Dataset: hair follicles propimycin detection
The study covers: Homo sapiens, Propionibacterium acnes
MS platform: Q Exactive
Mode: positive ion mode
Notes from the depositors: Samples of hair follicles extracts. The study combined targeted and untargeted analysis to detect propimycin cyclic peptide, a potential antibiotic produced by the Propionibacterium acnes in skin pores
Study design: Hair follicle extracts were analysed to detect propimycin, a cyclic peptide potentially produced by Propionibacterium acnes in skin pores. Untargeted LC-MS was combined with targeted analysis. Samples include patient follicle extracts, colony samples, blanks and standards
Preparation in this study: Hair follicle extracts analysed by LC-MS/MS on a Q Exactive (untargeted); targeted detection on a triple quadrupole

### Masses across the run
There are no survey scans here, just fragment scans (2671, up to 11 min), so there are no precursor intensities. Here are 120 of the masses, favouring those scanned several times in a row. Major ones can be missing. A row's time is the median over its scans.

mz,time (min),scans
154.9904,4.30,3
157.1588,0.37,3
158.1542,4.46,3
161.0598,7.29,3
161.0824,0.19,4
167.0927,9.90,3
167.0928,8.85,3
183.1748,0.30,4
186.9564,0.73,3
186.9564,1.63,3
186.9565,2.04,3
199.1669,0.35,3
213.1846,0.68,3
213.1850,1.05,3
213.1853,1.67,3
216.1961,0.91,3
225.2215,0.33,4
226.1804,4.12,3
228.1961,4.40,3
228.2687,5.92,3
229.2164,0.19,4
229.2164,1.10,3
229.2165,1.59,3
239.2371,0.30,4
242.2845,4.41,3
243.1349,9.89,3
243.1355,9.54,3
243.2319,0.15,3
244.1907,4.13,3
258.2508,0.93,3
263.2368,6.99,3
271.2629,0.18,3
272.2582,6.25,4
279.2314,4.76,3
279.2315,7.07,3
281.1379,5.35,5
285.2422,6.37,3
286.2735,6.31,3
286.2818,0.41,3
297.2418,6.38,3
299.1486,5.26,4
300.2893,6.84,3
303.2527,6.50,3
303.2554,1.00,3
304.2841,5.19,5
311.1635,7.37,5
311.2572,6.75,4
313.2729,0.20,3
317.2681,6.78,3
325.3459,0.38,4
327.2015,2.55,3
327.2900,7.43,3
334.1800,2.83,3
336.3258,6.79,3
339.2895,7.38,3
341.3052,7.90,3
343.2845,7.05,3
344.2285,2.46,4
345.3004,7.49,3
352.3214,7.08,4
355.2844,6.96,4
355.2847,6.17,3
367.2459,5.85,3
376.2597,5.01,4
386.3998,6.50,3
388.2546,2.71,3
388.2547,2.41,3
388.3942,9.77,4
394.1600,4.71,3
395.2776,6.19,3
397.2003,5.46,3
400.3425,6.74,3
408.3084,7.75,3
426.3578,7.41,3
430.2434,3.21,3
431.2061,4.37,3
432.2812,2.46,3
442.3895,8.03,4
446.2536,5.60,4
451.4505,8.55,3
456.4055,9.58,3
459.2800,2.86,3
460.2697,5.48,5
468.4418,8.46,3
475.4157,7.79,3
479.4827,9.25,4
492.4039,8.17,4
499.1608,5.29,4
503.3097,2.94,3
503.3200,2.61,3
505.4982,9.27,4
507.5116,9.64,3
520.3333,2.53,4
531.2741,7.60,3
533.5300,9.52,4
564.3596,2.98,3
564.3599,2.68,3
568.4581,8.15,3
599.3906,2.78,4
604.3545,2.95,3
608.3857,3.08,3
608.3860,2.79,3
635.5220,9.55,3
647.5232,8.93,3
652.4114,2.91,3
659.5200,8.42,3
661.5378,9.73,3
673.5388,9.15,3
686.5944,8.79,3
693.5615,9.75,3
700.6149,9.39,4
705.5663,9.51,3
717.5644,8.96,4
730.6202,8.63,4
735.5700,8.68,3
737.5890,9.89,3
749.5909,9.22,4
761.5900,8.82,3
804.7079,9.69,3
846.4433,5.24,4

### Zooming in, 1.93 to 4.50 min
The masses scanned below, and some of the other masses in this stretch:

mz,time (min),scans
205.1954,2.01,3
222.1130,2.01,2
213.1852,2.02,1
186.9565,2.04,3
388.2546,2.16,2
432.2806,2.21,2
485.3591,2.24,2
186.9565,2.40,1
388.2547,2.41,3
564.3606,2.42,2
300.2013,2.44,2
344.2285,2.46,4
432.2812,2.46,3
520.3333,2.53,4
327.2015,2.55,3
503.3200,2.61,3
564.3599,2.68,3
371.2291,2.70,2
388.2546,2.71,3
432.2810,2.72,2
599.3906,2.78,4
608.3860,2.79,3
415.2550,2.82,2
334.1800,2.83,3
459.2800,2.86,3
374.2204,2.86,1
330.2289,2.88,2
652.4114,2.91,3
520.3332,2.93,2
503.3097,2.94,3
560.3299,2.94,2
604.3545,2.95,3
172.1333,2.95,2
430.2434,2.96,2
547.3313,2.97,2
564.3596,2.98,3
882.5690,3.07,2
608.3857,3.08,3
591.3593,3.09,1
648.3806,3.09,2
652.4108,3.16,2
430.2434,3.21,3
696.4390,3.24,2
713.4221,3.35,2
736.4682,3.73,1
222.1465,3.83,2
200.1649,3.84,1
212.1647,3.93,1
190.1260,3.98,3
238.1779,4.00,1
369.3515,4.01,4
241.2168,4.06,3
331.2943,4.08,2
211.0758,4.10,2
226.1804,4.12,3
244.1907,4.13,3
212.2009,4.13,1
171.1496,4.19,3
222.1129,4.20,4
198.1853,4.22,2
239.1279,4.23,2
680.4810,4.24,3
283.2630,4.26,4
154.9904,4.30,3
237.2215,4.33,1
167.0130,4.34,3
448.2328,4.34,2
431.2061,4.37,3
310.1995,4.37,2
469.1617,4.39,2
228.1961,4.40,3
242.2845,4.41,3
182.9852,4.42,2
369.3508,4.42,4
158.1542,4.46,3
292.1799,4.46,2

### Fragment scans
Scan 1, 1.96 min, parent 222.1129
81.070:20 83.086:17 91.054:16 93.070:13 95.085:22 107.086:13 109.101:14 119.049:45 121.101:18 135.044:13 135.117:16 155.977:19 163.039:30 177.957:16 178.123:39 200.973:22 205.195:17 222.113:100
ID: Likely formula C12H15NO3 ([M+H]+, ion C12H16NO3+). Estimated probability 0.78.
Peak assignments: 222.113 = C12H16NO3+ (precursor); 178.123 = C11H16NO+ (CO2 lost); 163.039 = C9H7O3+ (C3H9N lost); 135.044 = C8H7O2+ (C4H9NO lost); 119.049 = C8H7O+ (C4H9NO2 lost); 109.101 = C8H13+ (C4H3NO3 lost); 107.086 = C8H11+ (C4H5NO3 lost); 95.085 = C7H11+ (C5H5NO3 lost); 93.070 = C7H9+ (C5H7NO3 lost); 91.054 = C7H7+ (C5H9NO3 lost); 83.086 = C6H11+ (C6H5NO3 lost); 81.070 = C6H9+ (C6H7NO3 lost)

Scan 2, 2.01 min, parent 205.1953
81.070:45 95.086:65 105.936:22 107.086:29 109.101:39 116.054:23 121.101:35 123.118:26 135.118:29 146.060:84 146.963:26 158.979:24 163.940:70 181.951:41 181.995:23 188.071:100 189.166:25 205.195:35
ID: By mass alone: 109.101 C8H13+, 107.086 C8H11+, 95.086 C7H11+, 81.070 C6H9+. No formula scored well. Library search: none.

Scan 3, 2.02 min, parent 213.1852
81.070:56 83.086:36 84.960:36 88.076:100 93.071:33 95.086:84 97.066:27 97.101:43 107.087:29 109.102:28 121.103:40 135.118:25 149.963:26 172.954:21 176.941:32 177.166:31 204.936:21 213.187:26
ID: By mass alone: 109.102 C8H13+, 97.101 C7H13+, 97.066 C6H9O+, 95.086 C7H11+, 83.086 C6H11+, 81.070 C6H9+. No formula scored well. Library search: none.

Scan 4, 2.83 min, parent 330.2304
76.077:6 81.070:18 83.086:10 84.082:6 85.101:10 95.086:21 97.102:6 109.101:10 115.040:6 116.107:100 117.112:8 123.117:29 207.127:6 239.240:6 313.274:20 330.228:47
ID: By mass alone: 109.101 C8H13+, 97.102 C7H13+, 95.086 C7H11+, 85.101 C6H13+, 84.082 C5H10N+, 83.086 C6H11+, 81.070 C6H9+, 76.077 C3H10NO+. Ranked ion formulas (unconfirmed): C16H33N3O2P+, score 0.19. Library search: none.

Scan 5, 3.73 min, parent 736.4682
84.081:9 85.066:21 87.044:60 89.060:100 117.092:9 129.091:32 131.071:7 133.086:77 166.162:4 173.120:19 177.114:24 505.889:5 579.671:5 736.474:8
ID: Best ion formula, uncertain: C33H70NO16+. Estimated probability 0.68.
Peak assignments: 736.474 = C33H70NO16+ (precursor); 177.114 = C11H15NO+•; 173.120 = C12H15N+•; 133.086 = C6H13O3+; 131.071 = C6H11O3+; 129.091 = C7H13O2+; 117.092 = C6H13O2+; 89.060 = C4H9O2+; 87.044 = C4H7O2+; 85.066 = C5H9O+

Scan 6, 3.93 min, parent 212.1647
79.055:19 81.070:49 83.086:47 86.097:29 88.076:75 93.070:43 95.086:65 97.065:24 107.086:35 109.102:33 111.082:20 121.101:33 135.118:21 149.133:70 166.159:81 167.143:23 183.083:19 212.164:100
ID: Ion formula C12H22NO2+; adduct and structure open. Estimated probability 1.00.
Candidates, with the chance of each: azacyclotridecane-2,13-dione, O=C1CCCCCCCCCCC(=O)N1 as [M+H]+ 0.16; 12-amino-12-oxododecanoic acid, NC(=O)CCCCCCCCCCC(=O)O as [M+H-H2O]+ (in silico) 0.09; something else 0.75
Peak assignments: 212.164 = C12H22NO2+ (precursor); 167.143 = C11H19O+ (CH3NO lost); 166.159 = C11H20N+ (CH2O2 lost); 149.133 = C11H17+ (CH5NO2 lost); 107.086 = C8H11+ (C4H11NO2 lost); 97.065 = C6H9O+ (C6H13NO lost); 95.086 = C7H11+ (C5H11NO2 lost); 93.070 = C7H9+ (C5H13NO2 lost); 88.076 = C4H10NO+ (C8H12O lost); 86.097 = C5H12N+ (C7H10O2 lost); 83.086 = C6H11+ (C6H11NO2 lost); 81.070 = C6H9+ (C6H13NO2 lost); 79.055 = C6H7+ (C6H15NO2 lost)

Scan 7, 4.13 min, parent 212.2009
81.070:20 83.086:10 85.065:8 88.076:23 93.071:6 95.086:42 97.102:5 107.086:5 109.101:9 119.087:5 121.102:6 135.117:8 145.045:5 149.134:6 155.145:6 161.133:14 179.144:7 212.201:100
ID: Ion formula C13H26NO+; adduct and structure open. Estimated probability 0.91.
Peak assignments: 212.201 = C13H26NO+ (precursor); 109.101 = C8H13+ (C5H13NO lost); 107.086 = C8H11+; 97.102 = C7H13+ (C6H13NO lost); 95.086 = C7H11+ (C6H15NO lost); 93.071 = C7H9+; 88.076 = C4H10NO+ (C9H16 lost); 85.065 = C5H9O+ (C8H17N lost); 83.086 = C6H11+ (C7H15NO lost); 81.070 = C6H9+ (C7H17NO lost)

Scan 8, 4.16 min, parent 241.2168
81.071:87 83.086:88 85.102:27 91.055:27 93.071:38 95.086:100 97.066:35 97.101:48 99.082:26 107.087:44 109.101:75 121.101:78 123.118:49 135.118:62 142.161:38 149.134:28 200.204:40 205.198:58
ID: Likely formula C15H28O2 ([M+H]+, ion C15H29O2+). Estimated probability 0.86.
Peak assignments: 109.101 = C8H13+ (C7H16O2 lost); 97.101 = C7H13+ (C8H16O2 lost); 97.066 = C6H9O+ (C9H20O lost); 95.086 = C7H11+ (C8H18O2 lost); 93.071 = C7H9+; 91.055 = C7H7+; 85.102 = C6H13+ (C9H16O2 lost); 83.086 = C6H11+ (C9H18O2 lost); 81.071 = C6H9+ (C9H20O2 lost)

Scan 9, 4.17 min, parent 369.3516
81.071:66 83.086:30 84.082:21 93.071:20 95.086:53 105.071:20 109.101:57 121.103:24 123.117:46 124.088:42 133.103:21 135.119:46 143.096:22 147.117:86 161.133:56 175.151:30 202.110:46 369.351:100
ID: By mass alone: 161.133 C12H17+, 147.117 C11H15+, 109.101 C8H13+, 105.071 C8H9+, 95.086 C7H11+, 93.071 C7H9+, 84.082 C5H10N+, 83.086 C6H11+, 81.071 C6H9+. Often a marker: 84.082 (lysine or pipecolate immonium); isomers are possible. No formula scored well. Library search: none.

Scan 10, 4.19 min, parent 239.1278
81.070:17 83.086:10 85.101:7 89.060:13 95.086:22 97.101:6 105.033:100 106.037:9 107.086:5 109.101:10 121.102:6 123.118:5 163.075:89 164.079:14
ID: Likely formula C13H18O4 ([M+H]+, ion C13H19O4+). Estimated probability 0.89.
Candidates for C13H18O4 [M+H]+, with the chance of each: 2-[2-(2-methoxyethoxy)ethoxy]-1-phenylethanone, COCCOCCOCC(=O)c1ccccc1 0.14; 1-(2-hydroxypropoxy)propan-2-yl benzoate, CC(O)COCC(C)OC(=O)c1ccccc1 0.09; something else 0.77
Peak assignments: 163.075 = C10H11O2+ (C3H8O2 lost); 109.101 = C8H13+ (C5H6O4 lost); 107.086 = C8H11+ (C5H8O4 lost); 105.033 = C7H5O+ (C6H14O3 lost); 97.101 = C7H13+ (C6H6O4 lost); 95.086 = C7H11+ (C6H8O4 lost); 89.060 = C4H9O2+ (C9H10O2 lost); 85.101 = C6H13+ (C7H6O4 lost); 83.086 = C6H11+ (C7H8O4 lost); 81.070 = C6H9+ (C7H10O4 lost)

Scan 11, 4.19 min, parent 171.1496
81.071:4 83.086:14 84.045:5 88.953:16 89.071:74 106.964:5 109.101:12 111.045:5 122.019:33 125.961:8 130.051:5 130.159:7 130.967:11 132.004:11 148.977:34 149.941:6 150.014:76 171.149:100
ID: Best ion formula, uncertain: C9H19N2O+. This spectrum alone may not be enough to confirm it.

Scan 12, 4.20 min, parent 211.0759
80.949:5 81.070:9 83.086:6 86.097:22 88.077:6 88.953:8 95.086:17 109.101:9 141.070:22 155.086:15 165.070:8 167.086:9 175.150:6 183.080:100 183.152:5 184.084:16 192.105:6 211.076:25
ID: Losses from the precursor: CO to 183.080. By mass alone: 155.086 C12H11+, 141.070 C11H9+, 88.077 C4H10NO+, 86.097 C5H12N+, 83.086 C6H11+. Often a marker: 86.097 (leucine or isoleucine immonium); isomers are possible. No formula scored well. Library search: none.

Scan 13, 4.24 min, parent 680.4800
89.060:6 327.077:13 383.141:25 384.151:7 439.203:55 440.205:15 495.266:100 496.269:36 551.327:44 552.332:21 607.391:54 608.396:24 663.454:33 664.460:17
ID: Likely Tris(2,4-di-tert-butylphenyl)phosphate, CC(C)(C)c1ccc(OP(=O)(Oc2ccc(C(C)(C)C)cc2C(C)(C)C)Oc2ccc(C(C)(C)C)cc2C(C)(C)C)c(C(C)(C)C)c1 (C42H63O4P, [M+NH4]+). Estimated probability 0.86.
Candidates for C42H63O4P [M+NH4]+, with the chance of each: Tris(2,4-di-tert-butylphenyl)phosphate, CC(C)(C)c1ccc(OP(=O)(Oc2ccc(C(C)(C)C)cc2C(C)(C)C)Oc2ccc(C(C)(C)C)cc2C(C)(C)C)c(C(C)(C)C)c1 0.86; something else 0.14
Peak assignments: 664.460 = C42H65O4P+•; 663.454 = C42H64O4P+ (NH3 lost); 607.391 = C38H56O4P+ (C4H11N lost); 551.327 = C34H48O4P+ (C8H19N lost); 495.266 = C30H40O4P+ (C12H27N lost); 439.203 = C26H32O4P+; 383.141 = C22H24O4P+; 327.077 = C18H16O4P+

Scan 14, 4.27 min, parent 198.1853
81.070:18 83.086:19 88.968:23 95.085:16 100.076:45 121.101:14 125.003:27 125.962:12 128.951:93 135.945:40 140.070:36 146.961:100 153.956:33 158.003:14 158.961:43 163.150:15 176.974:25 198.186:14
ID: Best ion formula, uncertain: C12H24NO+. Another ion of the same compound would help confirm this. Some main peaks are unassigned, so the spectrum may be mixed.

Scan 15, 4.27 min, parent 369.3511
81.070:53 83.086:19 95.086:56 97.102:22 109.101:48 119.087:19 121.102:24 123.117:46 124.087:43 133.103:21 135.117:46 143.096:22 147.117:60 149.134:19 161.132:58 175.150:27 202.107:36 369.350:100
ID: By mass alone: 161.132 C12H17+, 147.117 C11H15+, 109.101 C8H13+, 97.102 C7H13+, 95.086 C7H11+, 83.086 C6H11+, 81.070 C6H9+. No formula scored well. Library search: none.

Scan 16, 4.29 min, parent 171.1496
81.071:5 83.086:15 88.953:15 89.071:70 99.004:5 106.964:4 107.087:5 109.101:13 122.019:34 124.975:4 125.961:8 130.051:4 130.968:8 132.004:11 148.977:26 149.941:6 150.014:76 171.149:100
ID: Best ion formula, uncertain: C9H19N2O+. This spectrum alone may not be enough to confirm it.

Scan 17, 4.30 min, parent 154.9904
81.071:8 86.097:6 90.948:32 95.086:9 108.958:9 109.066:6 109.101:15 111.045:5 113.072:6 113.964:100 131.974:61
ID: Likely iron adduct ion: FeC4H7N2O+. Estimated probability 0.92.

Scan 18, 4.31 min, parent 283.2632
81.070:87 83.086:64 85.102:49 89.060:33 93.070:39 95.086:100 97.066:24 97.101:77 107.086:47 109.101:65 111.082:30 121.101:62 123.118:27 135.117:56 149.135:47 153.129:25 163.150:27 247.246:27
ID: Likely formula C18H34O2 ([M+H]+, ion C18H35O2+). Estimated probability 0.86. Likely class: Fatty Acyls.
Peak assignments: 111.082 = C7H11O+ (C11H24O lost); 109.101 = C8H13+ (C10H22O2 lost); 107.086 = C8H11+; 97.101 = C7H13+ (C11H22O2 lost); 97.066 = C6H9O+ (C12H26O lost); 95.086 = C7H11+ (C11H24O2 lost); 93.070 = C7H9+; 85.102 = C6H13+ (C12H22O2 lost); 83.086 = C6H11+; 81.070 = C6H9+

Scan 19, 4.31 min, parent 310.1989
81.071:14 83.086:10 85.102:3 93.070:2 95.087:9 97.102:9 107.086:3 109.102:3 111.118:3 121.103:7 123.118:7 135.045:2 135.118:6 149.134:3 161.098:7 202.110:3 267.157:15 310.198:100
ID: Likely formula C15H29NO4 ([M+Na]+, ion C15H29NNaO4+). Another ion of the same compound would help confirm this. Estimated probability 0.84.
Peak assignments: 310.198 = C15H29NNaO4+ (precursor); 267.157 = C13H24NaO4+ (C2H5N lost); 135.045 = C8H7O2+; 111.118 = C8H15+ (C7H14NNaO4 lost); 109.102 = C8H13+; 107.086 = C8H11+; 97.102 = C7H13+; 95.087 = C7H11+; 93.070 = C7H9+; 85.102 = C6H13+; 83.086 = C6H11+; 81.071 = C6H9+

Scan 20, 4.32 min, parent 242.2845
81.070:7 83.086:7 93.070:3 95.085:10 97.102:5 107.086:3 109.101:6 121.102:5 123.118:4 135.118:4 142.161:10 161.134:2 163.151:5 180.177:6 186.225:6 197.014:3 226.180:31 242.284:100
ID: Best ion formula, uncertain: C16H36N+. This scan alone may not settle the call.

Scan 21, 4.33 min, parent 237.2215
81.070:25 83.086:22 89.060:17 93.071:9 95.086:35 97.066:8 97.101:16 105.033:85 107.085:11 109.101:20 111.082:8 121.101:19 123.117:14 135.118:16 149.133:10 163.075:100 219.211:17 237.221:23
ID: Ion formula C16H29O+; adduct and structure open.

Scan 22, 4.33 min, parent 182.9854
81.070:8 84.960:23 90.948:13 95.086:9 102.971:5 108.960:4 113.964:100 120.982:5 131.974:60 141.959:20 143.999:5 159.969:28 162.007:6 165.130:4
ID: Likely inorganic or metal-containing ion. Estimated probability 0.80.

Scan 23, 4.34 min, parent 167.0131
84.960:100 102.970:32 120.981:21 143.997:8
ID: Likely inorganic or metal-containing ion. Estimated probability 0.80.

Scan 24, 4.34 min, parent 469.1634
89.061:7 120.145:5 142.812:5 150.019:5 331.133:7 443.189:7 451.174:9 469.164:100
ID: Best ion formula, uncertain: C24H30KO7+. Another ion of the same compound would help confirm this.

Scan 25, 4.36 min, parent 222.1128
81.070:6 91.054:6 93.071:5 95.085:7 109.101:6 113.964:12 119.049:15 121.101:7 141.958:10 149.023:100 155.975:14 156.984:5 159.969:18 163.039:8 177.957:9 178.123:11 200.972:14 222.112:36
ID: Ion formula C12H16NO3+; adduct and structure open. This scan alone may not settle the call. Estimated probability 0.98.
Candidates for C12H16NO3 [M]+, with the chance of each: C[N+](C)(C)CC(=O)c1ccc(C(=O)O)cc1 (in silico) 0.09; [2-(1,3-benzodioxol-5-yl)-2-oxoethyl]-trimethylazanium, C[N+](C)(C)CC(=O)c1ccc2c(c1)OCO2 0.03; something else 0.88
Peak assignments: 222.112 = C12H16NO3+ (precursor); 178.123 = C11H16NO+ (CO2 lost); 163.039 = C9H7O3+ (C3H9N lost); 149.023 = C8H5O3+ (C4H11N lost); 119.049 = C8H7O+ (C4H9NO2 lost); 109.101 = C8H13+ (C4H3NO3 lost); 95.085 = C7H11+ (C5H5NO3 lost); 93.071 = C7H9+ (C5H7NO3 lost); 91.054 = C7H7+ (C5H9NO3 lost); 81.070 = C6H9+ (C6H7NO3 lost)

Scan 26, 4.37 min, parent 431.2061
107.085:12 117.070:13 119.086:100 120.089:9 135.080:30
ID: Ion formula C24H31O7+; adduct and structure open. Estimated probability 0.98.
Peak assignments: 135.080 = C9H11O+; 119.086 = C9H11+; 117.070 = C9H9+; 107.085 = C8H11+

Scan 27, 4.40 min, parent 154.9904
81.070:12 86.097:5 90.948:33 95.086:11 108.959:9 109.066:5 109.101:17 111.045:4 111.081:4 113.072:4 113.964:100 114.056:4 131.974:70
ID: Likely iron adduct ion: FeC4H7N2O+. Estimated probability 0.92.

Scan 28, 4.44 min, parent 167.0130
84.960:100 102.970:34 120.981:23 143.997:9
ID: Likely inorganic or metal-containing ion. Estimated probability 0.80.

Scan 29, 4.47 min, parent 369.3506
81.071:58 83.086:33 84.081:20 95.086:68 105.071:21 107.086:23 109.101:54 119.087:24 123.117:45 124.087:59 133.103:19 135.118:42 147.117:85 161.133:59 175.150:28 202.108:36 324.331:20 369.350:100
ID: Losses from the precursor: CH3NO to 324.331. By mass alone: 161.133 C12H17+, 147.117 C11H15+, 109.101 C8H13+, 107.086 C8H11+, 95.086 C7H11+, 84.081 C5H10N+, 83.086 C6H11+, 81.071 C6H9+. Often a marker: 84.081 (lysine or pipecolate immonium); isomers are possible. No formula scored well. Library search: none.

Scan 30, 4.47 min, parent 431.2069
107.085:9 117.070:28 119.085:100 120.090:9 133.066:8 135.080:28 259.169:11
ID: Best ion formula, uncertain: C24H31O7+. Estimated probability 0.63.
Peak assignments: 259.169 = C17H23O2+ (C7H8O5 lost); 135.080 = C9H11O+; 119.085 = C9H11+; 117.070 = C9H9+; 107.085 = C8H11+

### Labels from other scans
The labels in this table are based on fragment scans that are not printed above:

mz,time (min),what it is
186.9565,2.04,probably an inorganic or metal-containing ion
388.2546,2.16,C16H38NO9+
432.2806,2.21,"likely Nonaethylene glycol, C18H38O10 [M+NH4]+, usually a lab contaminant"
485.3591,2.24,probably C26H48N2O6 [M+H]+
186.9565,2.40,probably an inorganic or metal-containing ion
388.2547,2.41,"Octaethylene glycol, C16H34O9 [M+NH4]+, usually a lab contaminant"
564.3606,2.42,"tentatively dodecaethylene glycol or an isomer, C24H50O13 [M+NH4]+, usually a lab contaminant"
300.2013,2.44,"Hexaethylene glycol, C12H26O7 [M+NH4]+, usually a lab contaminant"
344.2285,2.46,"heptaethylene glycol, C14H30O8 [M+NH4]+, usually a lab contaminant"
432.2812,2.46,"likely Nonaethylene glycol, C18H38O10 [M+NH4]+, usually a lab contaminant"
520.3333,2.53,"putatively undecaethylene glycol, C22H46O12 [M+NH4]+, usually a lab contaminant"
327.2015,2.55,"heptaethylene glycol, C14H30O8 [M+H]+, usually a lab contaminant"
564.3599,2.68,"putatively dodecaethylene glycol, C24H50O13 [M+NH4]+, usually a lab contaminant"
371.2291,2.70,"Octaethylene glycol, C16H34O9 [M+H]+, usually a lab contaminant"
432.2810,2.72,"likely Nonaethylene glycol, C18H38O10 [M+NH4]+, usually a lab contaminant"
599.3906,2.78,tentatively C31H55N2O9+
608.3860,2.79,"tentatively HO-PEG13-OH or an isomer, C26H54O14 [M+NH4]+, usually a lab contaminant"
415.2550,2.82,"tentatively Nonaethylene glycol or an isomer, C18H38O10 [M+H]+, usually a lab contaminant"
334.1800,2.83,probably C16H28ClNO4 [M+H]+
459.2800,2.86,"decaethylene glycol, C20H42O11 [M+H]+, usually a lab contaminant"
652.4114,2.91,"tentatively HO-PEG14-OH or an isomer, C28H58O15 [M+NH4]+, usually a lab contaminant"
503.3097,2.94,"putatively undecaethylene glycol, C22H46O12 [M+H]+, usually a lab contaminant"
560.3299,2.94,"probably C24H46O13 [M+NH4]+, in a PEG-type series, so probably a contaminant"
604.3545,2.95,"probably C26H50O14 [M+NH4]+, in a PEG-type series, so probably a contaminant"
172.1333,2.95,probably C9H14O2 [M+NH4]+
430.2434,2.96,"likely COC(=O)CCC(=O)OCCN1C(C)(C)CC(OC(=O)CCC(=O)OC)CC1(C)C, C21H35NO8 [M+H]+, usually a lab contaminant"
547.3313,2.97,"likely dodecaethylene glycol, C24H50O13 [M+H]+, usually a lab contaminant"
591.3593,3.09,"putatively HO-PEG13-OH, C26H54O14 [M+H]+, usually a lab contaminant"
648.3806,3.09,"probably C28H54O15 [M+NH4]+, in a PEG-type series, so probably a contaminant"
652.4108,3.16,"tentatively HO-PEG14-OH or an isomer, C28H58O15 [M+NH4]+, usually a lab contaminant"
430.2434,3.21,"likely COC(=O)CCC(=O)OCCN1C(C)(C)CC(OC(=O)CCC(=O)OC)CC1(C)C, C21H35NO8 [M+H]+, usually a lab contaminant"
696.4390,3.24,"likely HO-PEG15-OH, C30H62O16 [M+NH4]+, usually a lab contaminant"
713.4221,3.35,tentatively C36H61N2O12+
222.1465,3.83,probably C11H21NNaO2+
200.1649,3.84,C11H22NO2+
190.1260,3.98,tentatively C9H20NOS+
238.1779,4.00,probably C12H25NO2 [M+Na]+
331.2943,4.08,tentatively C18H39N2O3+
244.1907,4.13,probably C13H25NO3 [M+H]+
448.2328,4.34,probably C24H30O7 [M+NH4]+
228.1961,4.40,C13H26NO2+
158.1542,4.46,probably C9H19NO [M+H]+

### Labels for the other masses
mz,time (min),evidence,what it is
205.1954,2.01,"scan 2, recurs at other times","unknown (perhaps background, or a peak's tail)"
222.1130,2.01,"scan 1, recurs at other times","probably C12H15NO3 [M+H]+ (perhaps background, or a peak's tail)"
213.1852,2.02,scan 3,unknown
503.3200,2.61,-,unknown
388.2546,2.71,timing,"probably [M+NH4]+ of the molecule that gives 371.2291 (Octaethylene glycol), usually a lab contaminant"
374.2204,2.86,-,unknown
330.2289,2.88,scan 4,unknown
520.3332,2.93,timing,"probably [M+NH4]+ of the molecule that gives 503.3097 (putatively undecaethylene glycol), usually a lab contaminant"
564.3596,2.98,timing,"probably [M+NH4]+ of the molecule that gives 547.3313 (likely dodecaethylene glycol), usually a lab contaminant"
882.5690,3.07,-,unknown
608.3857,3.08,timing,"probably [M+NH4]+ of the molecule that gives 591.3593 (putatively HO-PEG13-OH), usually a lab contaminant"
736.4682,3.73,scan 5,tentatively C33H70NO16+
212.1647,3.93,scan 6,C12H22NO2+
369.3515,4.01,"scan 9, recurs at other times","unknown (perhaps background, or a peak's tail)"
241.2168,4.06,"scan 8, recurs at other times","probably C15H28O2 [M+H]+ (perhaps background, or a peak's tail)"
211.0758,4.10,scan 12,unknown
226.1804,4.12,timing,probably [M+H-H2O]+ of the molecule that gives 244.1907 (C13H25NO3)
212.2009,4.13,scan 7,C13H26NO+
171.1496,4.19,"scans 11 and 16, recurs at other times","tentatively C9H19N2O+ (perhaps background, or a peak's tail)"
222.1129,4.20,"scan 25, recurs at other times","probably C12H16NO3+ (perhaps background, or a peak's tail)"
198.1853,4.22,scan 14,tentatively C12H24NO+ (the spectrum may be mixed)
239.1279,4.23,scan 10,probably C13H18O4 [M+H]+
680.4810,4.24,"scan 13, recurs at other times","likely Tris(2,4-di-tert-butylphenyl)phosphate, C42H63O4P [M+NH4]+, usually a lab contaminant (perhaps background, or a peak's tail)"
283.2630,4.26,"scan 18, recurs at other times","probably C18H34O2 [M+H]+ (perhaps background, or a peak's tail)"
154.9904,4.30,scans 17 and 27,probably an iron adduct ion
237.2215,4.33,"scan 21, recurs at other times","probably C16H29O+ (perhaps background, or a peak's tail)"
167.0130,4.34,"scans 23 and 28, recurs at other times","probably an inorganic or metal-containing ion (perhaps background, or a peak's tail)"
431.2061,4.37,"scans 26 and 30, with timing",probably [M+H]+ of the molecule that gives 448.2328 (C24H30O7)
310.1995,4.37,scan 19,probably C15H29NO4 [M+Na]+
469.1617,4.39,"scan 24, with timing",probably [M+K]+ of the molecule that gives 448.2328 (C24H30O7)
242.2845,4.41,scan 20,tentatively C16H36N+
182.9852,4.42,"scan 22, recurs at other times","probably an inorganic or metal-containing ion (perhaps background, or a peak's tail)"
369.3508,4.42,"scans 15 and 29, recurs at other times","unknown (perhaps background, or a peak's tail)"
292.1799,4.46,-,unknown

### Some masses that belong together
- At 2.70 min, 2 masses probably come from one molecule, Octaethylene glycol (C16H34O9), usually a lab contaminant: 371.2291 [M+H]+ and 388.2546 [M+NH4]+.
- At 2.94 min, 2 masses probably come from one molecule, putatively undecaethylene glycol (C22H46O12), usually a lab contaminant: 503.3097 [M+H]+ and 520.3332 [M+NH4]+.
- At 2.97 min, 2 masses probably come from one molecule, likely dodecaethylene glycol (C24H50O13), usually a lab contaminant: 547.3313 [M+H]+ and 564.3596 [M+NH4]+.
- At 3.09 min, 2 masses probably come from one molecule, putatively HO-PEG13-OH (C26H54O14), usually a lab contaminant: 591.3593 [M+H]+ and 608.3857 [M+NH4]+.
- At 4.13 min, 2 masses probably come from one molecule, C13H25NO3: 244.1907 [M+H]+ and 226.1804 [M+H-H2O]+.
- At 4.34 min, 3 masses probably come from one molecule, C24H30O7: 448.2328 [M+NH4]+, 431.2061 [M+H]+ and 469.1617 [M+K]+.